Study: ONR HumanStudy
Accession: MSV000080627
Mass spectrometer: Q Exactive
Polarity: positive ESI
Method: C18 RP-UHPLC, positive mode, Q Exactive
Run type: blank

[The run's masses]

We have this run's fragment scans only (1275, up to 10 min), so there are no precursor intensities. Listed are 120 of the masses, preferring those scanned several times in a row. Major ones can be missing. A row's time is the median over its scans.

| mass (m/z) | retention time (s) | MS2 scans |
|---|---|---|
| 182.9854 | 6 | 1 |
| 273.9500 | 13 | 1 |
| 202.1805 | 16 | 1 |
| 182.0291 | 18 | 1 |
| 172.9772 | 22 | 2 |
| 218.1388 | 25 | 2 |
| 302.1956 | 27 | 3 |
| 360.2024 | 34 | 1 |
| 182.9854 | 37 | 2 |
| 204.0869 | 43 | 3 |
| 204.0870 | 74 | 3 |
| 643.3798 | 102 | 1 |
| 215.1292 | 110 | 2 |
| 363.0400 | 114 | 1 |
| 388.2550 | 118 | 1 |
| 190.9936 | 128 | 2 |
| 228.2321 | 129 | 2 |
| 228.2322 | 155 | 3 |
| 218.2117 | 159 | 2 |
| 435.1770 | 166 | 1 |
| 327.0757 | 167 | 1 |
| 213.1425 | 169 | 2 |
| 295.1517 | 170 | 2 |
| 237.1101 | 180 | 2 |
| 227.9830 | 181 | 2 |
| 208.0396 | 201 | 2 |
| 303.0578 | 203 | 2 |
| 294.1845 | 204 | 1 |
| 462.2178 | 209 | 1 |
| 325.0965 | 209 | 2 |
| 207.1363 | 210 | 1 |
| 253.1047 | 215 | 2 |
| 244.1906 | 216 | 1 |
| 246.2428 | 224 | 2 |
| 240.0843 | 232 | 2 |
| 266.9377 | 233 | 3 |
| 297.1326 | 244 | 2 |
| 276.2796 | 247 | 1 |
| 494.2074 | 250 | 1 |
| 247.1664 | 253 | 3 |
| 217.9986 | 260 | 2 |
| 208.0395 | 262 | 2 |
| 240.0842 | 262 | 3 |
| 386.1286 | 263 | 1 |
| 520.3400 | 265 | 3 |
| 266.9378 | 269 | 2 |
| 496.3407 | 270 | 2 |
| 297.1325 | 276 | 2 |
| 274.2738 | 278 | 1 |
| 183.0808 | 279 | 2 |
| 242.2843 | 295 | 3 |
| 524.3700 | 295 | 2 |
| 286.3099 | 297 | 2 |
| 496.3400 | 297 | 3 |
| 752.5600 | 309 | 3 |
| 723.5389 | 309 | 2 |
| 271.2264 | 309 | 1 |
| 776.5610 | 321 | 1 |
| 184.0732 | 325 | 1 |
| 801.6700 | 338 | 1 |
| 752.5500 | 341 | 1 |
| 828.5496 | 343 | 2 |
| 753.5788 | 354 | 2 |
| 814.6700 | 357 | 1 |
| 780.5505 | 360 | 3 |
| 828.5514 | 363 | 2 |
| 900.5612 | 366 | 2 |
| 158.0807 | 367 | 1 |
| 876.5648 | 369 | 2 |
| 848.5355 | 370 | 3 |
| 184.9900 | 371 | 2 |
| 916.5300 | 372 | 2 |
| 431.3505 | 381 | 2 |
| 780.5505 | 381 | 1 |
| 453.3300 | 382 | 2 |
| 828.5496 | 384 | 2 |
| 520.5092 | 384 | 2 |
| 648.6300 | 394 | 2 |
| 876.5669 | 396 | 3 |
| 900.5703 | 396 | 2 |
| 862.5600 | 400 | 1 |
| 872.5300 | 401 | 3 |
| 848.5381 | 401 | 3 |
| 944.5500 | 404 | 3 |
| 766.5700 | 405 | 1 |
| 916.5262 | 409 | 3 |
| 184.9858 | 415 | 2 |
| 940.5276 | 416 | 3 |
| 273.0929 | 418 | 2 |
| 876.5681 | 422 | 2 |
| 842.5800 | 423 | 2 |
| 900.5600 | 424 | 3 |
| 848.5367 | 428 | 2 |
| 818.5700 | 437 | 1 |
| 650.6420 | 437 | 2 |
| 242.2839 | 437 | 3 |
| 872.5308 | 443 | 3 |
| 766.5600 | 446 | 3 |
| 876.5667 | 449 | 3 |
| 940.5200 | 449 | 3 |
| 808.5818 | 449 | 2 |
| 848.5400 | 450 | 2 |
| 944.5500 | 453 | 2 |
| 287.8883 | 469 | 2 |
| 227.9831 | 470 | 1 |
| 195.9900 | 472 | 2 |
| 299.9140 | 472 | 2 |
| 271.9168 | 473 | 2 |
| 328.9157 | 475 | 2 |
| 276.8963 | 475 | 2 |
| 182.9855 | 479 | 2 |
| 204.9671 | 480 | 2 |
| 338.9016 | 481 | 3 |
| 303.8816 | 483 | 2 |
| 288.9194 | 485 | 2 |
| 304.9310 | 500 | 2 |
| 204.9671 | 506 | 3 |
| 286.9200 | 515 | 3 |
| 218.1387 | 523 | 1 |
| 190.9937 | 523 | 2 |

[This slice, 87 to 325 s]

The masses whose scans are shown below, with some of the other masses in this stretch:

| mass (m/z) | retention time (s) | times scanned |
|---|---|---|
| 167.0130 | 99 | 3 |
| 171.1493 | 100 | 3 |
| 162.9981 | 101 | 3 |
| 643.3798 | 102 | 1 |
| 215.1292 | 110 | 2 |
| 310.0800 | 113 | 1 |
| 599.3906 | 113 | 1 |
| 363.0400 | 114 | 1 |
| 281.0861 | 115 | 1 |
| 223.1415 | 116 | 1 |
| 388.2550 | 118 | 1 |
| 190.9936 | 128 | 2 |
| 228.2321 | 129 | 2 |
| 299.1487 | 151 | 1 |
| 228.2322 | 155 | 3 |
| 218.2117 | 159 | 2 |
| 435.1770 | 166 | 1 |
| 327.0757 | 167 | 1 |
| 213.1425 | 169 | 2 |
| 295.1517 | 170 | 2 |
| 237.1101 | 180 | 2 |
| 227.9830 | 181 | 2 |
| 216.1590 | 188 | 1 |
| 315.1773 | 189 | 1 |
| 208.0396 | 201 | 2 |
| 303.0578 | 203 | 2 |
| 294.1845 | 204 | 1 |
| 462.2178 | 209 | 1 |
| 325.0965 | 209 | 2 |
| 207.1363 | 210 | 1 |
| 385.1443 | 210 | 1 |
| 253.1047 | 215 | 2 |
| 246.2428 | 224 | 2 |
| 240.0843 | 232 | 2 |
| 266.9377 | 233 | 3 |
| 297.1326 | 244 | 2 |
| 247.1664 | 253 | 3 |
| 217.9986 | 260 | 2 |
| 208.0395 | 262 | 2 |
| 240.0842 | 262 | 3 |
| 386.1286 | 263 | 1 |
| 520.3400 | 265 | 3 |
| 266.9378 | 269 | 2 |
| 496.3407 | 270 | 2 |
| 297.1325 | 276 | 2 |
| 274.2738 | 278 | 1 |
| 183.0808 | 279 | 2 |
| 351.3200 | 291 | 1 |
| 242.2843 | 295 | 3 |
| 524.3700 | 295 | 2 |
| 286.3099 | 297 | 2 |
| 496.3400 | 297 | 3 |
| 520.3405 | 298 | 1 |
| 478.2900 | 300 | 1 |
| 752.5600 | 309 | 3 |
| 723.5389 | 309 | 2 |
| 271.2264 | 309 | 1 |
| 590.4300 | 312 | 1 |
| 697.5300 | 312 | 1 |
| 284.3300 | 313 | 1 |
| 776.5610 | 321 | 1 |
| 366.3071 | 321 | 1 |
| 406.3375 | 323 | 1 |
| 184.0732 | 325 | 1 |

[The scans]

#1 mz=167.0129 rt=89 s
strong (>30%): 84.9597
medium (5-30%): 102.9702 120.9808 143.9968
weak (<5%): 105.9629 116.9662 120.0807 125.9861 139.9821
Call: Likely inorganic or metal-containing ion. (p = 0.80)

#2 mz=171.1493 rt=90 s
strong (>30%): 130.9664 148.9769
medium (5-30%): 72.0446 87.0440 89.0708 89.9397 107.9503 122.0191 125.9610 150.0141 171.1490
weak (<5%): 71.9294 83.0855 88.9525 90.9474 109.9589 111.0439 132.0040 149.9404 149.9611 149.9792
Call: Best ion formula, uncertain: C9H19N2O+. Some main peaks are unassigned, so the spectrum may be mixed.

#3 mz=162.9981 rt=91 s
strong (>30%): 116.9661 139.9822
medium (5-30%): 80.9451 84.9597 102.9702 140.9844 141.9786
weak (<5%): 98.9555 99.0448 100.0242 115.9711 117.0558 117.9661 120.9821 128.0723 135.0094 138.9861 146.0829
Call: Likely inorganic or metal-containing ion. (p = 0.80)

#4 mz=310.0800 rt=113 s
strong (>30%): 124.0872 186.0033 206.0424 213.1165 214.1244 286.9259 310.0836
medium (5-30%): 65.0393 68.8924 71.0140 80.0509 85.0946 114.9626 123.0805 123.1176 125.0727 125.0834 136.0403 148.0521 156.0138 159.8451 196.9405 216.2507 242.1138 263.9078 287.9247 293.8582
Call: Unknown.

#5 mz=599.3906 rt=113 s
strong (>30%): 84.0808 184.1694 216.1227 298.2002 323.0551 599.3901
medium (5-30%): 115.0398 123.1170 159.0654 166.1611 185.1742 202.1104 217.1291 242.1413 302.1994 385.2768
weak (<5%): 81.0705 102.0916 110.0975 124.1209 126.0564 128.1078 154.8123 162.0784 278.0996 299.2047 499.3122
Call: Best ion formula, uncertain: C31H55N2O9+. (p = 0.67).
Peak assignments:
- 81.0705: C6H9+
- 84.0808: C5H10N+
- 102.0916: C5H12NO+
- 115.0398: C5H7O3+
- 123.1170: C9H15+
- 159.0654: C7H11O4+
- 184.1694: C11H22NO+
- 202.1104: C12H14N2O+•
- 216.1227: C10H18NO4+
- 298.2002: C16H28NO4+
- 599.3901: C31H55N2O9+ precursor

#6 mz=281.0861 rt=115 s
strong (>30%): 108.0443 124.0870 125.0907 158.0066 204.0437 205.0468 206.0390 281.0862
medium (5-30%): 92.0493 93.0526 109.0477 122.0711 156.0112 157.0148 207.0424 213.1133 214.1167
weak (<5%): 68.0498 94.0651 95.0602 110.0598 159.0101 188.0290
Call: No confident match or formula.

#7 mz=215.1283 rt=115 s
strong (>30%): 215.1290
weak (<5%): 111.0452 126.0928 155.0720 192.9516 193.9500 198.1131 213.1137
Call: Best ion formula, uncertain: C12H15N4+.

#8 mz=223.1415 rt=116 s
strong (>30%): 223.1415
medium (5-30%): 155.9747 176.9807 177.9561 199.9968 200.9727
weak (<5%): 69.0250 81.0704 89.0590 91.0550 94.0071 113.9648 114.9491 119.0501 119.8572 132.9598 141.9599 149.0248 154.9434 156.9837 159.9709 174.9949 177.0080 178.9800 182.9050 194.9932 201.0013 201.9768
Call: Not annotated.

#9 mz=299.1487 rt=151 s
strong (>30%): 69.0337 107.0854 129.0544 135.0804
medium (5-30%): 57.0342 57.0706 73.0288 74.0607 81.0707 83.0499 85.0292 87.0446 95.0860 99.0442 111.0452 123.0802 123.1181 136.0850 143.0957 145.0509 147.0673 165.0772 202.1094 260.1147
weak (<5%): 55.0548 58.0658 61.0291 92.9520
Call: Ion C15H23O6+, likely [M+H]+ of C15H22O6; structure open. (p = 0.95).
Peak assignments:
- 55.0548: C4H7+
- 57.0342: C3H5O+
- 57.0706: C4H9+
- 61.0291: C2H5O2+
- 69.0337: C4H5O+
- 73.0288: C3H5O2+
- 81.0707: C6H9+
- 83.0499: C5H7O+
- 85.0292: C4H5O2+
- 87.0446: C4H7O2+
- 95.0860: C7H11+
- 99.0442: C5H7O2+
- 107.0854: C8H11+
- 123.0802: C8H11O+
- 129.0544: C6H9O3+
- 135.0804: C9H11O+
Structure candidates for C15H22O6 [M+H]+, most likely first:
- 0.14 Cc1ccc(C2OCC(O)C(C(O)C(O)CO)O2)cc1C
- 0.11 Cc1ccc(C2OC(CO)C(O)C(C(O)CO)O2)cc1C
- 0.05 Cc1ccc(C2OCC(O)C(C(O)C(O)CO)O2)c(C)c1
- 0.70 something else

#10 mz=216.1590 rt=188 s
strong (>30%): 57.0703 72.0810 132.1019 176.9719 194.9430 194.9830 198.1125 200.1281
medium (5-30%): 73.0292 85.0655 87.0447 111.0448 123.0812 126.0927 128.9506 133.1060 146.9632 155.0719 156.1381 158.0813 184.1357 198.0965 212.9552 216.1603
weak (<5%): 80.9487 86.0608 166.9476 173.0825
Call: Ion C11H22NO3+, likely [M+H]+ of C11H21NO3; structure open. (p = 0.99).
Peak assignments:
- 57.0703: C4H9+
- 72.0810: C4H10N+
- 73.0292: C3H5O2+
- 85.0655: C5H9O+
- 86.0608: C4H8NO+
- 87.0447: C4H7O2+
- 111.0448: C6H7O2+
- 123.0812: C8H11O+
- 132.1019: C6H14NO2+ (loss of C5H8O)
- 156.1381: C9H18NO+ (loss of C2H4O2)
- 158.0813: C7H12NO3+ (loss of C4H10)
- 200.1281: C10H18NO3+ (loss of CH4)
- 216.1603: C11H22NO3+ precursor

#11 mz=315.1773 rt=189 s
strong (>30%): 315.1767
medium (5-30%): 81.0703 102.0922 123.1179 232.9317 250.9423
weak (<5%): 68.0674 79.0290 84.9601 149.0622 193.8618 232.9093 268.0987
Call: Not annotated.

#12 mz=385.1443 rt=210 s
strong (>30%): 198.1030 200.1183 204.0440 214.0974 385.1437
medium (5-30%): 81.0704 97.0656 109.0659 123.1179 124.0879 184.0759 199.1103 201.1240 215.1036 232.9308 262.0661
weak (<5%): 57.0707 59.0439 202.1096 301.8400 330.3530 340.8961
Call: Ion C18H21N6O2S+, likely [M+H]+ of C18H20N6O2S; structure open. (p = 0.91). Likely class: Benzene and substituted derivatives.
Peak assignments:
- 81.0704: C6H9+
- 97.0656: C6H9O+
- 184.0759: C12H10NO+
- 198.1030: C12H12N3+
- 199.1103: C12H13N3+•
- 200.1183: C12H14N3+
- 202.1096: C10H12N5+
- 214.0974: C12H12N3O+
- 385.1437: C18H21N6O2S+ precursor
Structure candidates for C18H20N6O2S [M+H]+, most likely first:
- 0.16 Cc1cc(C)nc(Nc2ccc(S(=O)(=O)Nc3nc(C)cc(C)n3)cc2)n1 (in silico)
- 0.84 something else

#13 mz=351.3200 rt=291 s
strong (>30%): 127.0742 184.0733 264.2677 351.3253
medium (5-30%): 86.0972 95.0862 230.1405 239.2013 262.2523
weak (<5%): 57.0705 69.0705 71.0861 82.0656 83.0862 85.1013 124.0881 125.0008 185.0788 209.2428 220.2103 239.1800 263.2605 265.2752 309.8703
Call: Unassigned.

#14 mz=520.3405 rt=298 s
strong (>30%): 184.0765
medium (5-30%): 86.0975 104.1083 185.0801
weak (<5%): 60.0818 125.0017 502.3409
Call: C26H50NO7P, seen as [M+H]+: LPC 18:2.
Peak assignments:
- 184.0765: C12H10NO+

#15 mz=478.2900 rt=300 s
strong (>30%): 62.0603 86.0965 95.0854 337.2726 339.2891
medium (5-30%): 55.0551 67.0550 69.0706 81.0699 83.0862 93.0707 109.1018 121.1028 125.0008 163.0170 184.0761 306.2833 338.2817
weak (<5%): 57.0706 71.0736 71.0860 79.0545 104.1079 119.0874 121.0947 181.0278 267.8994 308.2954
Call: Composition C23H45NO7P+; not identified further. (p = 1.00). Likely class: Glycerophospholipids.
Peak assignments:
- 55.0551: C4H7+
- 57.0706: C4H9+
- 62.0603: C2H8NO+
- 67.0550: C5H7+
- 69.0706: C5H9+
- 71.0860: C5H11+
- 81.0699: C6H9+
- 83.0862: C6H11+
- 86.0965: C5H12N+
- 93.0707: C7H9+
- 95.0854: C7H11+
- 109.1018: C8H13+
- 125.0008: C2H6O4P+
- 184.0761: C12H10NO+
- 337.2726: C21H37O3+
- 338.2817: C17H41NO3P+
- 339.2891: C21H39O3+

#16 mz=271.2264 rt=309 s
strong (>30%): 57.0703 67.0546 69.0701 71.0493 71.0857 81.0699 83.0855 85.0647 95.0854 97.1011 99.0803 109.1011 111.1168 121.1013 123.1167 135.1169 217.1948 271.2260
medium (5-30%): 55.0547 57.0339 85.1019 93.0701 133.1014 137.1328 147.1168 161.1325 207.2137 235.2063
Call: Composition C16H31O3+; not identified further. (p = 0.97).
Peak assignments:
- 55.0547: C4H7+
- 57.0339: C3H5O+
- 57.0703: C4H9+
- 67.0546: C5H7+
- 69.0701: C5H9+
- 71.0493: C4H7O+
- 71.0857: C5H11+
- 81.0699: C6H9+
- 83.0855: C6H11+
- 85.0647: C5H9O+
- 85.1019: C6H13+
- 93.0701: C7H9+
- 95.0854: C7H11+
- 97.1011: C7H13+
- 99.0803: C6H11O+
- 109.1011: C8H13+
- 111.1168: C8H15+
- 121.1013: C9H13+
- 123.1167: C9H15+
- 133.1014: C10H13+
- 135.1169: C10H15+
- 137.1328: C10H17+
- 147.1168: C11H15+
- 217.1948: C16H25+ (loss of 3 H2O)
- 235.2063: C16H27O+ (loss of 2 H2O)
- 271.2260: C16H31O3+ precursor

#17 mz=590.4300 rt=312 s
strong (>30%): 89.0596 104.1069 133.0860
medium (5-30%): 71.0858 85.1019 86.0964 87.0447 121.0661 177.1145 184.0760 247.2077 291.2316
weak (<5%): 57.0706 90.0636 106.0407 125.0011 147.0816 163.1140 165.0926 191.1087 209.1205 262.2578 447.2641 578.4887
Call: Composition C31H60NO9+; not identified further. (p = 0.90).
Peak assignments:
- 57.0706: C4H9+
- 71.0858: C5H11+
- 85.1019: C6H13+
- 87.0447: C4H7O2+
- 184.0760: C12H10NO+
- 291.2316: C19H31O2+

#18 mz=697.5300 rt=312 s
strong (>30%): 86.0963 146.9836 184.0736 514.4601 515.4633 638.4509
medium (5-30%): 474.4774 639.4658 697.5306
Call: A weak lead: SM 32:1;O2, C37H75N2O6P, [M+Na]+. This scan alone may not settle the call. (p = 0.51).
Peak assignments:
- 86.0963: C5H12N+
- 146.9836: C4H4O4P+
- 638.4509: C34H66NNaO6P+ (loss of C3H9N)
- 697.5306: C37H75N2NaO6P+ precursor

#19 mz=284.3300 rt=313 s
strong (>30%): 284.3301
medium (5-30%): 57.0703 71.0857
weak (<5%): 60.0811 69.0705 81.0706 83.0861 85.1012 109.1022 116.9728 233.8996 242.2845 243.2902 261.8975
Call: Best ion formula, uncertain: C19H42N+. (p = 0.79).
Peak assignments:
- 57.0703: C4H9+
- 60.0811: C3H10N+
- 69.0705: C5H9+
- 71.0857: C5H11+
- 83.0861: C6H11+
- 85.1012: C6H13+
- 242.2845: C16H36N+ (loss of C3H6)
- 284.3301: C19H42N+ precursor

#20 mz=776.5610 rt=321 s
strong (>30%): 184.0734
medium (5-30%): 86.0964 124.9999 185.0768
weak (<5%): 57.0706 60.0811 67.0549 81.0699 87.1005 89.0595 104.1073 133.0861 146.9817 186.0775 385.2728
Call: Best ion formula, uncertain: C45H79NO7P+.
Peak assignments:
- 86.0964: C5H12N+
- 124.9999: C2H6O4P+
- 184.0734: C5H15NO4P+

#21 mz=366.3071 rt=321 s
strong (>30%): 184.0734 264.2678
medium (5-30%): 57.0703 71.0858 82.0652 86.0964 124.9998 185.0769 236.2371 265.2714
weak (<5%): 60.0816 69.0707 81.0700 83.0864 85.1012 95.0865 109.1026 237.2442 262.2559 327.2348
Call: No annotation.

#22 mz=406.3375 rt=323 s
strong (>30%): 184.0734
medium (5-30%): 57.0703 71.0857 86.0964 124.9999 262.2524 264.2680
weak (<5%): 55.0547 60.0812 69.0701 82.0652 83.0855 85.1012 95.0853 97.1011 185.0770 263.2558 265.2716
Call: Unknown.

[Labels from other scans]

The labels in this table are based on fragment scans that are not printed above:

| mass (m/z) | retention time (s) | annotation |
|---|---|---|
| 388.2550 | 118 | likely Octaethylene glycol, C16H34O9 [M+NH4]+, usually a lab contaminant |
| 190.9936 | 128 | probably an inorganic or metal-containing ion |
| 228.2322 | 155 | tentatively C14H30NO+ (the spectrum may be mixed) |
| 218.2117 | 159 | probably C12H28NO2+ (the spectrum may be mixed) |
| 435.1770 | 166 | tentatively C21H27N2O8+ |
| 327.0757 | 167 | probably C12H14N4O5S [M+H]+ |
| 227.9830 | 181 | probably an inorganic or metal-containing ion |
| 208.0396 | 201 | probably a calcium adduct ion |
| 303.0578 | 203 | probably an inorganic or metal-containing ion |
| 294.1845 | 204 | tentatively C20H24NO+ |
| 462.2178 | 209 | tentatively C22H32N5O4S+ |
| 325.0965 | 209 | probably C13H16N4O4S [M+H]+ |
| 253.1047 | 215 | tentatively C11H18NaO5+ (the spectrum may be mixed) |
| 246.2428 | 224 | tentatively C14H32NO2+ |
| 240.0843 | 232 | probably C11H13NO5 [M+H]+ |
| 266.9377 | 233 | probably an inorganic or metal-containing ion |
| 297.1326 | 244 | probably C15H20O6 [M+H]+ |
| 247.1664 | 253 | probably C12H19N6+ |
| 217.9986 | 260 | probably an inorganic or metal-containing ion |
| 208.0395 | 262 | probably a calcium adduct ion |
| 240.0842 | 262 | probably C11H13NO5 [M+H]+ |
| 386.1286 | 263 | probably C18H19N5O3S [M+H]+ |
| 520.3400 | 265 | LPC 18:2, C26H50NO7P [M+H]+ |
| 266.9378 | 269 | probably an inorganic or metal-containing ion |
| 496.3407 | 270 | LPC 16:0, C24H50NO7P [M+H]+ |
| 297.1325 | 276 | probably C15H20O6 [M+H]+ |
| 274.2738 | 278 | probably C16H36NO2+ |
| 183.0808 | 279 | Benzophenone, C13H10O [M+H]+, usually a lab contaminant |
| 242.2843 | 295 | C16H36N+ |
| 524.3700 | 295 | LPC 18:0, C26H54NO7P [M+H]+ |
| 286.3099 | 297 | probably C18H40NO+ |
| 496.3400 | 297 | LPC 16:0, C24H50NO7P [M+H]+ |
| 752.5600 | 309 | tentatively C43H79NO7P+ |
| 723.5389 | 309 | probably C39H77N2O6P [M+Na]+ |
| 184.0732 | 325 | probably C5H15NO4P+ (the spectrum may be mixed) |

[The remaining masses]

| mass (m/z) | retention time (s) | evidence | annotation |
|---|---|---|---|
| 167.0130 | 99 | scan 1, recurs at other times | probably an inorganic or metal-containing ion (perhaps background, or a peak's tail) |
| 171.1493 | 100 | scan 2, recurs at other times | tentatively C9H19N2O+ (the spectrum may be mixed) (perhaps background, or a peak's tail) |
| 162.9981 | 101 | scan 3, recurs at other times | probably an inorganic or metal-containing ion (perhaps background, or a peak's tail) |
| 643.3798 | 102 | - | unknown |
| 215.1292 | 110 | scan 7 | tentatively C12H15N4+ |
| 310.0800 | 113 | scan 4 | unknown |
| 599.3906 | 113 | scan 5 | tentatively C31H55N2O9+ |
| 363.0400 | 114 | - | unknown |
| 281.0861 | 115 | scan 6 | unknown |
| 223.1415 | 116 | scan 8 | unknown |
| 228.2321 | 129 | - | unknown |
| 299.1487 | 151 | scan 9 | probably C15H22O6 [M+H]+ |
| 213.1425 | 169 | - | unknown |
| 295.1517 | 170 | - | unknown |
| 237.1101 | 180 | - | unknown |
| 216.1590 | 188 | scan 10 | probably C11H21NO3 [M+H]+ |
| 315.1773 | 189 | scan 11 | unknown |
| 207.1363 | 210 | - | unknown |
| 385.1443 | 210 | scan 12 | probably C18H20N6O2S [M+H]+ |
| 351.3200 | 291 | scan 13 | unknown |
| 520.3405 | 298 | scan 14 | putatively LPC 18:2, C26H50NO7P [M+H]+ |
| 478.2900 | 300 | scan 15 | C23H45NO7P+ |
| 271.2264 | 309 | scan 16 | C16H31O3+ |
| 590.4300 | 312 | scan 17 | C31H60NO9+ |
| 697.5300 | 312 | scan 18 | tentatively SM 32:1;O2, C37H75N2O6P [M+Na]+ |
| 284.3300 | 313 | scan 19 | tentatively C19H42N+ |
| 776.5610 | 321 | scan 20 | tentatively C45H79NO7P+ |
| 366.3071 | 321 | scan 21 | unknown |
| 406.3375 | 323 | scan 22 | unknown |